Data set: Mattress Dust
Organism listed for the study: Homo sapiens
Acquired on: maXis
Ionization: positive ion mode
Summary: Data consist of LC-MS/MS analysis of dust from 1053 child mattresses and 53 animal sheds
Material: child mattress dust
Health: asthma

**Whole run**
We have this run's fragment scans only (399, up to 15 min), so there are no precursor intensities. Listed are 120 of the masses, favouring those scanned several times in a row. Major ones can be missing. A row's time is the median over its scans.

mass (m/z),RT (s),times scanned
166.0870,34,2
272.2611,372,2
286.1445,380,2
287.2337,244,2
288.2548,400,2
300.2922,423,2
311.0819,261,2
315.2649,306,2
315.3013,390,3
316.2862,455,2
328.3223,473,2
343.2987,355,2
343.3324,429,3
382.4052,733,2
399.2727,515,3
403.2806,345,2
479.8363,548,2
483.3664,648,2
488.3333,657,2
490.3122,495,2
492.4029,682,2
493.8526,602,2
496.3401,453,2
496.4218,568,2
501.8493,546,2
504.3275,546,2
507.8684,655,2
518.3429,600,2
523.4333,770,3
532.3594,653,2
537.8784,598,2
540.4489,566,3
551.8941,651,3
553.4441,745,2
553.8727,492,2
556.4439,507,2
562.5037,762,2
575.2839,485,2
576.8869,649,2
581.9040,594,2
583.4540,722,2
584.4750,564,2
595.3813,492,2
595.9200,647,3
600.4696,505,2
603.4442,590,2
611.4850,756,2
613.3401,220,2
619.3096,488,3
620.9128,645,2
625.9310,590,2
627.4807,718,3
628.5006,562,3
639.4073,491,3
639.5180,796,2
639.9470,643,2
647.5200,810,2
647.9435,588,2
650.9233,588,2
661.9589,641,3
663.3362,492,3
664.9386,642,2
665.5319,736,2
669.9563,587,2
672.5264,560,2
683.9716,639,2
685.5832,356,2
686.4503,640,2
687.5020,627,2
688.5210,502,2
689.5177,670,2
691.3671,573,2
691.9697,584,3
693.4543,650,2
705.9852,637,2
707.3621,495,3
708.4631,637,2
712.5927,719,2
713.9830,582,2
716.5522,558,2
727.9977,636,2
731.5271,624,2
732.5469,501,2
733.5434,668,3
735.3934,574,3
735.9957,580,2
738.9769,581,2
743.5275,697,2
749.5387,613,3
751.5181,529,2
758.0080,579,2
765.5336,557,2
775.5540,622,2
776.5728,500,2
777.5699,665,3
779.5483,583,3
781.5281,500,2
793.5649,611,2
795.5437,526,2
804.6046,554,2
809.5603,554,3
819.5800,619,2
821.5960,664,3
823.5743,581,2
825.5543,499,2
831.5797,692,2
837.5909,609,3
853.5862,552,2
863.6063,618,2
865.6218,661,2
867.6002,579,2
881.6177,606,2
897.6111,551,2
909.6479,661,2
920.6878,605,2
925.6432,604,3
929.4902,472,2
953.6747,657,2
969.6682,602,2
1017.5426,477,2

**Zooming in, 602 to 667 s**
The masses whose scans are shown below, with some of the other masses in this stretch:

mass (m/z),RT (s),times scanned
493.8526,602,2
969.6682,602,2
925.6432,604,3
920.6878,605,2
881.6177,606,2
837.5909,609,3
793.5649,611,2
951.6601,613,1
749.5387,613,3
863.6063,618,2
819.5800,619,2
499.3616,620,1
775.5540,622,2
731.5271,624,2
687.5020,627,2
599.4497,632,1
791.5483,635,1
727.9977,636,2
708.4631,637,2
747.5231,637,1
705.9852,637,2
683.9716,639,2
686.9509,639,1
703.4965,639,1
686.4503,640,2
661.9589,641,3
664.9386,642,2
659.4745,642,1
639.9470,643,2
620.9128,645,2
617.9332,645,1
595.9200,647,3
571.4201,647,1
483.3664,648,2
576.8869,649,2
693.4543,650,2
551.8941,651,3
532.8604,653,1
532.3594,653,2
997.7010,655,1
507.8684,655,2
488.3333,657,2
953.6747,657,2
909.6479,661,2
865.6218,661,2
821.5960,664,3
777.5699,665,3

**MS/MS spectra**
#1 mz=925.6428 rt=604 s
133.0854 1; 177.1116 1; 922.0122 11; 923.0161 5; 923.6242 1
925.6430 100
Ion formula probably C46H94NaO16+. Another ion of the same compound would help confirm this.

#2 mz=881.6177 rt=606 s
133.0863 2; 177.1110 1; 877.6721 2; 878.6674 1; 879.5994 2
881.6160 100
Ion formula C44H90NaO15+; adduct and structure open. Another ion of the same compound would help confirm this.

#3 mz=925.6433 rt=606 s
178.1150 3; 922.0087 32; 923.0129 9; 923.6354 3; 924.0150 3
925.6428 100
Ion formula probably C46H94NaO16+. Another ion of the same compound would help confirm this.

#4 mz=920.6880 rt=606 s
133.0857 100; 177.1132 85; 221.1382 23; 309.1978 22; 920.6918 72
C46H98NO16+; most likely C46H94O16 as [M+NH4]+. No structure assigned. This scan alone may not settle the call. Confidence 0.78.
Assigned peaks: 221.1382 = C10H21O5+; 920.6918 = C46H98NO16+ (precursor)
Structure candidates for C46H94O16 [M+NH4]+, most likely first: CCCCCCCCCCCCCCCCOCCOCCOCCOCCOCCOCCOCCOCCOCCOCCOCCOCCOCCOCCOCCO 0.16; not listed 0.84

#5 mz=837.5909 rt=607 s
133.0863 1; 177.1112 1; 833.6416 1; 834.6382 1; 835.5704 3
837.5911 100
Ion formula probably C42H86NaO14+. Another ion of the same compound would help confirm this.

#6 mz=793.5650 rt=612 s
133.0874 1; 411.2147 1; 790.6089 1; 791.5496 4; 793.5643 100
Ion formula probably C40H82NaO13+. Another ion of the same compound would help confirm this.

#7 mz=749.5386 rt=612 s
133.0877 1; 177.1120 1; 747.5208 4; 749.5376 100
Ion formula C38H78NaO12+; adduct and structure open. Another ion of the same compound would help confirm this.

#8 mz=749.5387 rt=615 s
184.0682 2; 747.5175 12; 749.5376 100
Ion formula C38H78NaO12+; adduct and structure open. Another ion of the same compound would help confirm this.

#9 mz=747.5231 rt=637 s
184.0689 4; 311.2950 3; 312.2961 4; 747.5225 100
C38H76NaO12+; most likely C38H76O12 as [M+Na]+. No structure assigned. This scan alone may not settle the call. Confidence 0.73.
Assigned peaks: 311.2950 = C20H39O2+; 747.5225 = C38H76NaO12+ (precursor)
Structure candidates for C38H76O12 [M+Na]+, most likely first: CCCCCCCCCCCCCCCCCC(=O)OCCOCCOCCOCCOCCOCCOCCOCCOCCOCCO 0.35; not listed 0.65

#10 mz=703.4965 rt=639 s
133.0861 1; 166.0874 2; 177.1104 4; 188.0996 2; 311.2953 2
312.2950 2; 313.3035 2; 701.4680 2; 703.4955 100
Ion formula probably C36H72NaO11+. Another ion of the same compound would help confirm this.

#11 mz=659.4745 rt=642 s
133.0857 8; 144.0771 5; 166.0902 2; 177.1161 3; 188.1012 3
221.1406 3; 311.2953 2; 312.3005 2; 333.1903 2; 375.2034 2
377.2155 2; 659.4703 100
[M+Na]+ of C34H68O10; a weak lead is CCCCCCCCCCCCCCCCCC(=O)OCCOCCOCCOCCOCCOCCOCCOCCO or something close to it. This scan alone may not settle the call. Confidence 0.54.
Assigned peaks: 311.2953 = C20H39O2+; 659.4703 = C34H68NaO10+ (precursor)

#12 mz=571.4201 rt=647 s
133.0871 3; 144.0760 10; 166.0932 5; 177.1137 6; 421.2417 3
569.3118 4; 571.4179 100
Ion formula C30H60NaO8+; adduct and structure open. Another ion of the same compound would help confirm this.

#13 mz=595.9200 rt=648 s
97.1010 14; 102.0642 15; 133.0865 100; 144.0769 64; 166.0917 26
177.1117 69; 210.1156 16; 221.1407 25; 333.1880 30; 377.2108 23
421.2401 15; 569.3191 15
Low-mass fragments fit 102.0642 C3H8N3O+, 97.1010 C7H13+.

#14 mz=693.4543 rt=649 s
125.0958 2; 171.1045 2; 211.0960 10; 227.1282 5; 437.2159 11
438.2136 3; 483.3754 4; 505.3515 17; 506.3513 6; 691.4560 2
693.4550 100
Ion formula probably C37H66NaO10+.
Assigned peaks: 125.0958 = C8H13O+; 227.1282 = C12H19O4+; 437.2159 = C21H34NaO8+; 483.3754 = C30H52NaO3+; 693.4550 = C37H66NaO10+ (precursor)

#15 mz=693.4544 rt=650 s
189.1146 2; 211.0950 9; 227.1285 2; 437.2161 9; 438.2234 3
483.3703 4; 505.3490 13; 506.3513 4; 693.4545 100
Ion formula probably C37H66NaO10+.
Assigned peaks: 227.1285 = C12H19O4+; 437.2161 = C21H34NaO8+; 693.4545 = C37H66NaO10+ (precursor)

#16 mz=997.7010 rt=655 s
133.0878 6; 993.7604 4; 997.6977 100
Ion formula probably C50H102NaO17+. Another ion of the same compound would help confirm this.

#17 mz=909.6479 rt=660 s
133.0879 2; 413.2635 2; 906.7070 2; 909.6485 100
Ion formula probably C46H94NaO15+. Another ion of the same compound would help confirm this.

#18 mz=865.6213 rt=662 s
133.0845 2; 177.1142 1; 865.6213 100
Ion formula probably C44H90NaO14+. Another ion of the same compound would help confirm this. Confidence 0.72.

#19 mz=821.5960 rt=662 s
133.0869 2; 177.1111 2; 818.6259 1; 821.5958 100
Ion formula probably C42H86NaO13+. Confidence 0.64.
Structure candidates for C42H86O13 [M+Na]+, most likely first: CCCCCCCCCCCCCCCCCCOCCOCCOCCOCCOCCOCCOCCOCCOCCOCCOCCOCCO 0.47; CCCCCCCCCCCCOCC(C)OCC(C)OCC(C)OCC(C)OCC(C)OCC(C)OCCOCCOCCOCCOCCOCCO 0.03; not listed 0.50

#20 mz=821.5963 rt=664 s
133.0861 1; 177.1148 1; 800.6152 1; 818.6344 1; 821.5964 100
Ion formula probably C42H86NaO13+.

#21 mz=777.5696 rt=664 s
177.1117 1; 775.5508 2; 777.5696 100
Ion formula C40H82NaO12+; adduct and structure open. Another ion of the same compound would help confirm this.

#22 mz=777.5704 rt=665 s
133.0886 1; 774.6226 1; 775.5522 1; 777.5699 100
Ion formula C40H82NaO12+; adduct and structure open. Another ion of the same compound would help confirm this.

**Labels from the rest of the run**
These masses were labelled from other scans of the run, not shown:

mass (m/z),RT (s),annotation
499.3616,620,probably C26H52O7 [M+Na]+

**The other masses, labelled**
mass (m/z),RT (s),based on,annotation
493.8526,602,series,"probably an ethoxylated polymer, one of a series 44.026 Da apart in neutral mass"
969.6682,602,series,"probably an ethoxylated polymer, one of a series 44.026 Da apart in neutral mass"
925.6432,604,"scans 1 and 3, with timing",probably [M+Na]+ of the molecule that gives 920.6878 (C46H94O16)
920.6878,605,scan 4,probably C46H94O16 [M+NH4]+
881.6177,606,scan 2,"probably C44H90NaO15+, in a PEG-type series, so probably a contaminant"
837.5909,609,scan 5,"tentatively C42H86NaO14+, in a PEG-type series, so probably a contaminant"
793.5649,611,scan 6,"tentatively C40H82NaO13+, in a PEG-type series, so probably a contaminant"
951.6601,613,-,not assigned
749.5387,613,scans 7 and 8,"probably C38H78NaO12+, in a PEG-type series, so probably a contaminant"
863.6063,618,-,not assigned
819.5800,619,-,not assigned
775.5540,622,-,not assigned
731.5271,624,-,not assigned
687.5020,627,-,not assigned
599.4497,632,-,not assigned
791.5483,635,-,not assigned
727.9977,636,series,"probably an ethoxylated polymer, one of a series 44.026 Da apart in neutral mass"
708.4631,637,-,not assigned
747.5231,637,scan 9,probably C38H76O12 [M+Na]+
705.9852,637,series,"probably an ethoxylated polymer, one of a series 44.026 Da apart in neutral mass"
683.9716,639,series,"probably an ethoxylated polymer, one of a series 44.026 Da apart in neutral mass"
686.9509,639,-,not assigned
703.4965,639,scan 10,tentatively C36H72NaO11+
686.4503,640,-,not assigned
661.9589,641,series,"probably an ethoxylated polymer, one of a series 44.026 Da apart in neutral mass"
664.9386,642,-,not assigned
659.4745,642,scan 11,"tentatively CCCCCCCCCCCCCCCCCC(=O)OCCOCCOCCOCCOCCOCCOCCOCCO or an isomer, C34H68O10 [M+Na]+, usually a lab contaminant"
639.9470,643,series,"probably an ethoxylated polymer, one of a series 44.026 Da apart in neutral mass"
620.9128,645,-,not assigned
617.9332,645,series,"probably an ethoxylated polymer, one of a series 44.026 Da apart in neutral mass"
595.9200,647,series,"probably an ethoxylated polymer, one of a series 44.026 Da apart in neutral mass"
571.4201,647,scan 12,probably C30H60NaO8+
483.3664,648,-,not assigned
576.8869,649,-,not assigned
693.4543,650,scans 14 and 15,tentatively C37H66NaO10+
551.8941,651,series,"probably an ethoxylated polymer, one of a series 44.026 Da apart in neutral mass"
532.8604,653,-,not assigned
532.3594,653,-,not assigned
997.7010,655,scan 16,"tentatively C50H102NaO17+, in a PEG-type series, so probably a contaminant"
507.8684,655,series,"probably an ethoxylated polymer, one of a series 44.026 Da apart in neutral mass"
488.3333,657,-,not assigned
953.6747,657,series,"probably an ethoxylated polymer, one of a series 44.026 Da apart in neutral mass"
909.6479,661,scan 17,"tentatively C46H94NaO15+, in a PEG-type series, so probably a contaminant"
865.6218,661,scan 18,"tentatively C44H90NaO14+, in a PEG-type series, so probably a contaminant"
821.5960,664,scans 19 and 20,"tentatively C42H86NaO13+, in a PEG-type series, so probably a contaminant"
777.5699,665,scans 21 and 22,"probably C40H82NaO12+, in a PEG-type series, so probably a contaminant"

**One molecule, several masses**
- At 605 s, 2 masses probably come from one molecule, C46H94O16: 920.6878 [M+NH4]+ and 925.6432 [M+Na]+.